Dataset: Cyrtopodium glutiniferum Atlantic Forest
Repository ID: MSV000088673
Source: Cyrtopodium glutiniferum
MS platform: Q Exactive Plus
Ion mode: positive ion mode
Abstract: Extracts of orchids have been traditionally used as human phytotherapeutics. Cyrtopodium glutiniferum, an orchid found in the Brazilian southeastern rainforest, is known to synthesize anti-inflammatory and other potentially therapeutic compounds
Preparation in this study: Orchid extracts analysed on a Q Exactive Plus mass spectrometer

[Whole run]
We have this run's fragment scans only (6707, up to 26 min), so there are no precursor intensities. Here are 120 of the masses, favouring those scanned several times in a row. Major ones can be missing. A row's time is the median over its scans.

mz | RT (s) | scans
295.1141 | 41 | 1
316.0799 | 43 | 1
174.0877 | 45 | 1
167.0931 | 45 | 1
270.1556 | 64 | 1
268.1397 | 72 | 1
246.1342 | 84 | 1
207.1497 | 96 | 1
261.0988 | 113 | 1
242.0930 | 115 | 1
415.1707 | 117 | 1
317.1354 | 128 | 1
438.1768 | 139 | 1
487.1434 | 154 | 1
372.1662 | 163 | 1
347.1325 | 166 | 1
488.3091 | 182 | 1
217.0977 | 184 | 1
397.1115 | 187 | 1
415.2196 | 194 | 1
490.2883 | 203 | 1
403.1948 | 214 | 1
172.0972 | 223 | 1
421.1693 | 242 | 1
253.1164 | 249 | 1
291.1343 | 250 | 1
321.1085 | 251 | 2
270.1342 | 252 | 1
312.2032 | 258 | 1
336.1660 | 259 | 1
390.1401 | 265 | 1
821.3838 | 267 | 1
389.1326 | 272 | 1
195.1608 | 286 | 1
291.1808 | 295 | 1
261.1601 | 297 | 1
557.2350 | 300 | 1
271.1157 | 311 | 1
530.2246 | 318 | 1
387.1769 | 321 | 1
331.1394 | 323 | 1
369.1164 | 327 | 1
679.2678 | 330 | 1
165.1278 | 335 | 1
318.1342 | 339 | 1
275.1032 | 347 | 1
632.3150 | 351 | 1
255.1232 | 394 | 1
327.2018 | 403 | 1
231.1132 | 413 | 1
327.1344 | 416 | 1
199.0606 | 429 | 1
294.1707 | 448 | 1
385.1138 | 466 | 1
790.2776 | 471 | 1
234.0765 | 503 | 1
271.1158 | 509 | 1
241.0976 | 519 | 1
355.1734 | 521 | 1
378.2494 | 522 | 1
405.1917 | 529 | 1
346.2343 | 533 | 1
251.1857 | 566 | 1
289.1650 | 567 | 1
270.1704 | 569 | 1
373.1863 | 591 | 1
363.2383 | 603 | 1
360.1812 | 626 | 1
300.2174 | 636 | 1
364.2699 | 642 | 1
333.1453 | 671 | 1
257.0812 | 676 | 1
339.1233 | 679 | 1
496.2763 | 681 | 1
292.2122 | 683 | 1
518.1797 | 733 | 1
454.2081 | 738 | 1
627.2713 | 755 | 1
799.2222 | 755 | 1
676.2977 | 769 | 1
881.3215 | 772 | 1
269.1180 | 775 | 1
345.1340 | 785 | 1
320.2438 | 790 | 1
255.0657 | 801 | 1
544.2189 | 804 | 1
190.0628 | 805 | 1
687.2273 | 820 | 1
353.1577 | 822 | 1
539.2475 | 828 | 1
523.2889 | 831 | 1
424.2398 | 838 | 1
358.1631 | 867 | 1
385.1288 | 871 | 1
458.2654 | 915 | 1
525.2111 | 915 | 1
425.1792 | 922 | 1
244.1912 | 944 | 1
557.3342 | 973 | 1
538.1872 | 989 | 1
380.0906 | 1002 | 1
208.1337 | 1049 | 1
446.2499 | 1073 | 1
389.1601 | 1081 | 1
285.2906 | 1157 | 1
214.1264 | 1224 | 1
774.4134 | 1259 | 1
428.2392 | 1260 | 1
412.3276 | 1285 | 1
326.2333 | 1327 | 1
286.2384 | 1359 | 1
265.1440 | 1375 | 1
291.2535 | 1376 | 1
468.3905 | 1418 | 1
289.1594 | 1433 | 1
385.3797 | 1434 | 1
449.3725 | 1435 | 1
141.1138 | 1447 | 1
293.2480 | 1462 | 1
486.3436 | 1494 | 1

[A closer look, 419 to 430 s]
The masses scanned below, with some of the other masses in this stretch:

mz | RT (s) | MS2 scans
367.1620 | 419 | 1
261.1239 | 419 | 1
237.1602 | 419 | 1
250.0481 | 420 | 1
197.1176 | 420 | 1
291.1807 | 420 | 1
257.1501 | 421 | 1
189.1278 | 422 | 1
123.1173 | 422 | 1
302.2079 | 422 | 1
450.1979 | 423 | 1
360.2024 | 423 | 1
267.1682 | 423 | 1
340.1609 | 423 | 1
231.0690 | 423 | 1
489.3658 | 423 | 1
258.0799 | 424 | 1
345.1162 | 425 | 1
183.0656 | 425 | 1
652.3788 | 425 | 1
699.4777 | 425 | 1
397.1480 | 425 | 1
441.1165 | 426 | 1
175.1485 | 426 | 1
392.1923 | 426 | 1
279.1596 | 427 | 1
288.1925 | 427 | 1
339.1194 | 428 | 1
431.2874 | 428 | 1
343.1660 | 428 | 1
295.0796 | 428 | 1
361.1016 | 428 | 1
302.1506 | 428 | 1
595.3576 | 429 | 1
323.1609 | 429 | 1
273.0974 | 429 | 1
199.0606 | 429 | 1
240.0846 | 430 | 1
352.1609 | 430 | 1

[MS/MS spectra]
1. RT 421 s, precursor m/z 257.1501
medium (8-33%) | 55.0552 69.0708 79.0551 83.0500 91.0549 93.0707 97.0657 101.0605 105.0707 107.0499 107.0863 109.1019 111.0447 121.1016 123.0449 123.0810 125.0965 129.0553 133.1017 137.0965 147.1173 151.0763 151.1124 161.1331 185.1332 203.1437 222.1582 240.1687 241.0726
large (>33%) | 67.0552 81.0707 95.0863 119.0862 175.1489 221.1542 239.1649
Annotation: Best ion formula, uncertain: C12H21N2O4+. This ion alone may not settle the call.
Assigned peaks:
  151.1124 C10H15O+
  151.0763 C9H11O2+
  147.1173 C11H15+
  137.0965 C9H13O+
  133.1017 C10H13+
  129.0553 C6H9O3+
  125.0965 C8H13O+
  123.0810 C8H11O+
  123.0449 C7H7O2+
  121.1016 C9H13+
  119.0862 C9H11+
  111.0447 C6H7O2+
  109.1019 C8H13+
  107.0863 C8H11+
  107.0499 C7H7O+
  105.0707 C8H9+
  101.0605 C5H9O2+
  97.0657 C6H9O+
  95.0863 C7H11+
  93.0707 C7H9+
  91.0549 C7H7+
  83.0500 C5H7O+
  81.0707 C6H9+
  79.0551 C6H7+
  69.0708 C5H9+
  67.0552 C5H7+
  55.0552 C4H7+

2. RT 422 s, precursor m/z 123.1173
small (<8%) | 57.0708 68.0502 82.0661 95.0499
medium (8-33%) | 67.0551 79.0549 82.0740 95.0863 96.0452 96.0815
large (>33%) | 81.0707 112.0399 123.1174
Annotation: The ion is C9H15+. Possibly formed in the source.
Assigned peaks:
  123.1174 C9H15+ (precursor)
  95.0863 C7H11+ (C2H4 lost)
  81.0707 C6H9+ (C3H6 lost)
  79.0549 C6H7+ (C3H8 lost)
  67.0551 C5H7+ (C4H8 lost)
  57.0708 C4H9+ (C5H6 lost)

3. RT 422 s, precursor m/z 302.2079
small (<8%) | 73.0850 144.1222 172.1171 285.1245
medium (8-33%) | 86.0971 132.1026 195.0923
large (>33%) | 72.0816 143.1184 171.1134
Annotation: Ion C14H28N3O4+, likely [M+H]+ of C14H27N3O4; structure open.
Assigned peaks:
  171.1134 C8H15N2O2+
  143.1184 C7H15N2O+
  132.1026 C6H14NO2+
  86.0971 C5H12N+
  72.0816 C4H10N+
Candidates for C14H27N3O4 [M+H]+, with the chance of each:
  Ala-Val-Ile, CCC(C)C(NC(=O)C(NC(=O)C(C)N)C(C)C)C(=O)O (0.09)
  Ala-Val-Leu, CC(C)CC(NC(=O)C(NC(=O)C(C)N)C(C)C)C(=O)O (0.09)
  not listed (0.82)

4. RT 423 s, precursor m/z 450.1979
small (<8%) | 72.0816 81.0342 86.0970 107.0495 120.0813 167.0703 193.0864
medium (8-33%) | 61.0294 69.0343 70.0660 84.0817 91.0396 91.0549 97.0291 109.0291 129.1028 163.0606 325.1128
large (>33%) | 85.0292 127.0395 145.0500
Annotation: The ion is C19H32NO11+.
Assigned peaks:
  193.0864 C11H13O3+
  167.0703 C9H11O3+
  163.0606 C6H11O5+
  145.0500 C6H9O4+
  127.0395 C6H7O3+
  109.0291 C6H5O2+
  107.0495 C7H7O+
  97.0291 C5H5O2+
  91.0549 C7H7+
  91.0396 C3H7O3+
  85.0292 C4H5O2+
  81.0342 C5H5O+
  69.0343 C4H5O+
  61.0294 C2H5O2+

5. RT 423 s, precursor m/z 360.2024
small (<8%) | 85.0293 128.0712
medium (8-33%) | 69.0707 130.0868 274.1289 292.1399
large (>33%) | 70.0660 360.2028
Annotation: Ion C17H30NO7+, likely [M+H]+ of C17H29NO7; structure open.
Assigned peaks:
  360.2028 C17H30NO7+ (precursor)
  292.1399 C12H22NO7+ (C5H8 lost)
  130.0868 C6H12NO2+
  128.0712 C6H10NO2+
  85.0293 C4H5O2+
  70.0660 C4H8N+
  69.0707 C5H9+

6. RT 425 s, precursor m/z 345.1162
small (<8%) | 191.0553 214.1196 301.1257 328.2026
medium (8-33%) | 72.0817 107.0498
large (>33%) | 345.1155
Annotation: Ion C13H22NaO9+, likely [M+Na]+ of C13H22O9; structure open. This ion alone may not settle the call.
Assigned peaks:
  345.1155 C13H22NaO9+ (precursor)
  191.0553 C7H11O6+
  107.0498 C7H7O+

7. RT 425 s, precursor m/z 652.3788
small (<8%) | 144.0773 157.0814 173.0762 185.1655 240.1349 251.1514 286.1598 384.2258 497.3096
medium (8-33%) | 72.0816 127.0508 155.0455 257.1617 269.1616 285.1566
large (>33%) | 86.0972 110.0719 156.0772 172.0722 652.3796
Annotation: Ion C29H50N9O8+, likely [M+H]+ of C29H49N9O8; structure open.
Assigned peaks:
  652.3796 C29H50N9O8+ (precursor)
  384.2258 C17H30N5O5+
  257.1617 C11H21N4O3+
  251.1514 C12H19N4O2+
  240.1349 C11H18N3O3+
  185.1655 C10H21N2O+
  172.0722 C6H10N3O3+
  156.0772 C6H10N3O2+
  155.0455 C6H7N2O3+
  144.0773 C5H10N3O2+
  127.0508 C5H7N2O2+
  110.0719 C5H8N3+
  86.0972 C5H12N+
  72.0816 C4H10N+

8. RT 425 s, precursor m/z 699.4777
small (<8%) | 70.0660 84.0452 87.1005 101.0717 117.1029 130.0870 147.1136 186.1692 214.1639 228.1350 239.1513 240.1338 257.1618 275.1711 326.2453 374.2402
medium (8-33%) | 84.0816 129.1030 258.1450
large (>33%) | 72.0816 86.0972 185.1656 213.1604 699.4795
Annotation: Ion C33H63N8O8+, likely [M+H]+ of C33H62N8O8; structure open. Likely class: Carboxylic acids and derivatives.
Assigned peaks:
  699.4795 C33H63N8O8+ (precursor)
  326.2453 C17H32N3O3+
  258.1450 C9H18N6O3+•
  257.1618 C11H21N4O3+
  239.1513 C11H19N4O2+
  228.1350 C10H18N3O3+
  213.1604 C11H21N2O2+
  185.1656 C10H21N2O+
  147.1136 C6H15N2O2+
  130.0870 C6H12NO2+
  129.1030 C6H13N2O+
  117.1029 C5H13N2O+
  101.0717 C4H9N2O+
  86.0972 C5H12N+
  84.0816 C5H10N+
  84.0452 C4H6NO+
  72.0816 C4H10N+
  70.0660 C4H8N+

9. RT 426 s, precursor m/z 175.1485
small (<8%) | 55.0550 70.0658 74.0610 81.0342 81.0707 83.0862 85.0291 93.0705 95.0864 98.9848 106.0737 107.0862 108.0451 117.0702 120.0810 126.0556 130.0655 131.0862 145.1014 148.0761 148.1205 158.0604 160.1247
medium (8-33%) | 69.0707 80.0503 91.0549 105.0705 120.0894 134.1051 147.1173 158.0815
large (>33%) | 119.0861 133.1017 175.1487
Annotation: The ion is C13H19+.
Assigned peaks:
  175.1487 C13H19+ (precursor)
  147.1173 C11H15+ (C2H4 lost)
  145.1014 C11H13+ (C2H6 lost)
  133.1017 C10H13+ (C3H6 lost)
  131.0862 C10H11+ (C3H8 lost)
  119.0861 C9H11+ (C4H8 lost)
  117.0702 C9H9+ (C4H10 lost)
  107.0862 C8H11+ (C5H8 lost)
  105.0705 C8H9+ (C5H10 lost)
  95.0864 C7H11+ (C6H8 lost)
  93.0705 C7H9+ (C6H10 lost)
  91.0549 C7H7+ (C6H12 lost)
  83.0862 C6H11+ (C7H8 lost)
  81.0707 C6H9+ (C7H10 lost)
  69.0707 C5H9+
  55.0550 C4H7+
Candidates for C13H20O [M+H-H2O]+, with the chance of each:
  2,5,5-trimethyl-1,3,6,7-tetrahydronaphthalen-2-ol, CC1(O)CC=C2C(=CCCC2(C)C)C1 (0.12)
  CC1=CC2=CC(O)CC(C)(C)C2CC1 (in silico) (0.03)
  not listed (0.85)

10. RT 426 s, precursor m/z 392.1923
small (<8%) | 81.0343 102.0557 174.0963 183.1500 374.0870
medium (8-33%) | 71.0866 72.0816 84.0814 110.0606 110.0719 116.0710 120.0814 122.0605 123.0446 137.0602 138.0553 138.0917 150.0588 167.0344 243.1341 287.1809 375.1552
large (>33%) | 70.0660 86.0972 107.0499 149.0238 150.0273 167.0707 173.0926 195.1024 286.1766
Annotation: The ion is C17H30NO9+. This scan alone may not settle the call.
Assigned peaks:
  195.1024 C11H15O3+
  167.0707 C9H11O3+
  167.0344 C8H7O4+
  149.0238 C8H5O3+
  137.0602 C8H9O2+
  123.0446 C7H7O2+
  107.0499 C7H7O+
  81.0343 C5H5O+
  71.0866 C5H11+

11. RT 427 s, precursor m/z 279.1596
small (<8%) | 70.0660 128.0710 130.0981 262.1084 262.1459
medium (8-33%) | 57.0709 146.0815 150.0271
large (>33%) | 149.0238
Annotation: Ion C16H23O4+, likely [M+H]+ of C16H22O4; structure open.
Assigned peaks:
  149.0238 C8H5O3+
  57.0709 C4H9+
Candidates for C16H22O4 [M+H]+, with the chance of each:
  Octyl hydrogen phthalate, CCCCCCCCOC(=O)c1ccccc1C(=O)O (0.10)
  Diisobutyl phthalate, CC(C)COC(=O)c1ccccc1C(=O)OCC(C)C (0.06)
  Dibutyl phthalate, CCCCOC(=O)c1ccccc1C(=O)OCCCC (0.06)
  Butyl isobutyl phthalate, CCCCOC(=O)c1ccccc1C(=O)OCC(C)C (0.03)
  not listed (0.75)

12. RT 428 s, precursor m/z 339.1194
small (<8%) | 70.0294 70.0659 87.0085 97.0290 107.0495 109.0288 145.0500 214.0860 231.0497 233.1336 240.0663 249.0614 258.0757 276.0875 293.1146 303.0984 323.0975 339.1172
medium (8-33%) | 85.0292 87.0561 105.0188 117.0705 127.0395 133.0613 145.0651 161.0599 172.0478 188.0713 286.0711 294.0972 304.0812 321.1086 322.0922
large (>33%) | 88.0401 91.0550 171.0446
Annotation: Ion C15H19N2O7+, likely [M+H]+ of C15H18N2O7; structure open.
Assigned peaks:
  339.1172 C15H19N2O7+ (precursor)
  303.0984 C15H15N2O5+ (2 H2O lost)
  293.1146 C14H17N2O5+ (CH2O2 lost)
  276.0875 C14H14NO5+ (CH5NO2 lost)
  240.0663 C14H10NO3+
  188.0713 C11H10NO2+
  171.0446 C11H7O2+
  161.0599 C10H9O2+
  145.0651 C10H9O+
  145.0500 C6H9O4+
  133.0613 C4H9N2O3+
  127.0395 C6H7O3+
  117.0705 C9H9+
  109.0288 C6H5O2+
  107.0495 C7H7O+
  105.0188 C3H5O4+
  97.0290 C5H5O2+
  91.0550 C7H7+
  88.0401 C3H6NO2+
  87.0561 C3H7N2O+
  87.0085 C3H3O3+
  85.0292 C4H5O2+
  70.0659 C4H8N+
  70.0294 C3H4NO+

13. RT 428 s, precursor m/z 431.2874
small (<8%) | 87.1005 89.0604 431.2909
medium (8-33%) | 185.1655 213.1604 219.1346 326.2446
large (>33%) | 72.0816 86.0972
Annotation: Ion C20H39N4O6+, likely [M+H]+ of C20H38N4O6; structure open.
Assigned peaks:
  431.2909 C20H39N4O6+ (precursor)
  219.1346 C9H19N2O4+
  213.1604 C11H21N2O2+
  185.1655 C10H21N2O+
  89.0604 C4H9O2+
  86.0972 C5H12N+
  72.0816 C4H10N+

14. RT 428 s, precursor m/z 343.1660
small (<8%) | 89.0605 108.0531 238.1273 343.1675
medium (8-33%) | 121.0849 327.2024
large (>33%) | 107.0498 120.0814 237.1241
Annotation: Ion C19H23N2O4+, likely [M+H]+ of C19H22N2O4; structure open.
Assigned peaks:
  343.1675 C19H23N2O4+ (precursor)
  237.1241 C12H17N2O3+
  120.0814 C8H10N+
  107.0498 C7H7O+

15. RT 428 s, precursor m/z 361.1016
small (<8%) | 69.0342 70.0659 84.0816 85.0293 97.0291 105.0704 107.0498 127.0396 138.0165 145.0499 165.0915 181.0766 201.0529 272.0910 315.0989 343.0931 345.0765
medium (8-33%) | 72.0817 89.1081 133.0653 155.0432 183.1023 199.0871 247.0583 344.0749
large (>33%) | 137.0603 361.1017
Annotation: Comes out with scan 12, and together they fit one molecule, C15H18N2O7, as [M+H]+ there and [M+Na]+ here. That would make the ion C15H18N2NaO7+.
Assigned peaks:
  361.1017 C15H18N2NaO7+ (precursor)
  272.0910 C13H15NNaO4+ (C2H3NO3 lost)
  201.0529 C10H10NaO3+
  199.0871 C12H11N2O+
  183.1023 C10H15O3+
  181.0766 C12H9N2+
  165.0915 C10H13O2+
  155.0432 C4H8N2NaO3+
  145.0499 C6H9O4+
  138.0165 C4H5NNaO3+
  137.0603 C8H9O2+
  133.0653 C9H9O+
  127.0396 C6H7O3+
  107.0498 C7H7O+
  105.0704 C8H9+
  97.0291 C5H5O2+
  89.1081 C4H13N2+
  85.0293 C4H5O2+
  84.0816 C5H10N+
  72.0817 C4H10N+
  70.0659 C4H8N+
  69.0342 C4H5O+

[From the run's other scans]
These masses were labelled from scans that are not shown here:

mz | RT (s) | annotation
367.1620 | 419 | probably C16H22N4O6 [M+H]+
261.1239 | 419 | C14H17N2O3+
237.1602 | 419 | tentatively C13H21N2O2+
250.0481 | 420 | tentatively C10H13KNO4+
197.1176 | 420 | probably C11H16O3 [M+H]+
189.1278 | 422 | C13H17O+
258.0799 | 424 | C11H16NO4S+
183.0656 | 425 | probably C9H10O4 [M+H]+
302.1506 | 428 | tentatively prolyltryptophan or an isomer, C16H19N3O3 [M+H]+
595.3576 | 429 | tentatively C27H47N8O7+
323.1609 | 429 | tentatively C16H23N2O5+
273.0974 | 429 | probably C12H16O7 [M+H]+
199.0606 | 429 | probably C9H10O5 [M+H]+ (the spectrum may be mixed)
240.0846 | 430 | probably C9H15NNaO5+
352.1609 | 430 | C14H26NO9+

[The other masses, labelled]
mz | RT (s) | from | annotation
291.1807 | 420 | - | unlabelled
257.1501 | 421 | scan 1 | tentatively C12H21N2O4+
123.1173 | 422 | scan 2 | probably C9H15+
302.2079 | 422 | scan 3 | probably C14H27N3O4 [M+H]+
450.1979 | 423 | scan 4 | C19H32NO11+
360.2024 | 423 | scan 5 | probably C17H29NO7 [M+H]+
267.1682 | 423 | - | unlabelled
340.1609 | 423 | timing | probably [M+NH4]+ of the molecule that gives 345.1162 (C13H22O9)
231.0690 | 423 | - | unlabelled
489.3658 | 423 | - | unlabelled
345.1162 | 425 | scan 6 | probably C13H22O9 [M+Na]+
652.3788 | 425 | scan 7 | probably C29H49N9O8 [M+H]+
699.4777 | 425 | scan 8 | probably C33H62N8O8 [M+H]+
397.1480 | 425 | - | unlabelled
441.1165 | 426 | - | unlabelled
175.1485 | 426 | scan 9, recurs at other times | C13H19+ (perhaps background, or a peak's tail)
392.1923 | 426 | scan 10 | probably C17H30NO9+
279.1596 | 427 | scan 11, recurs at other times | probably C16H22O4 [M+H]+ (perhaps background, or a peak's tail)
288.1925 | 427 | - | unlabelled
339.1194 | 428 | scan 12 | probably C15H18N2O7 [M+H]+
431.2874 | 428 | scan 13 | probably C20H38N4O6 [M+H]+
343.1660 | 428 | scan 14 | probably C19H22N2O4 [M+H]+
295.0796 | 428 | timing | probably [M+Na]+ of the molecule that gives 273.0974 (C12H16O7)
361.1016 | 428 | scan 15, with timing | probably [M+Na]+ of the molecule that gives 339.1194 (C15H18N2O7)

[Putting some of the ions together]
- At 425 s, 2 masses probably come from one molecule, C13H22O9: 345.1162 [M+Na]+ and 340.1609 [M+NH4]+.
- At 428 s, 2 masses probably come from one molecule, C15H18N2O7: 339.1194 [M+H]+ and 361.1016 [M+Na]+.
- At 429 s, 2 masses probably come from one molecule, C12H16O7: 273.0974 [M+H]+ and 295.0796 [M+Na]+.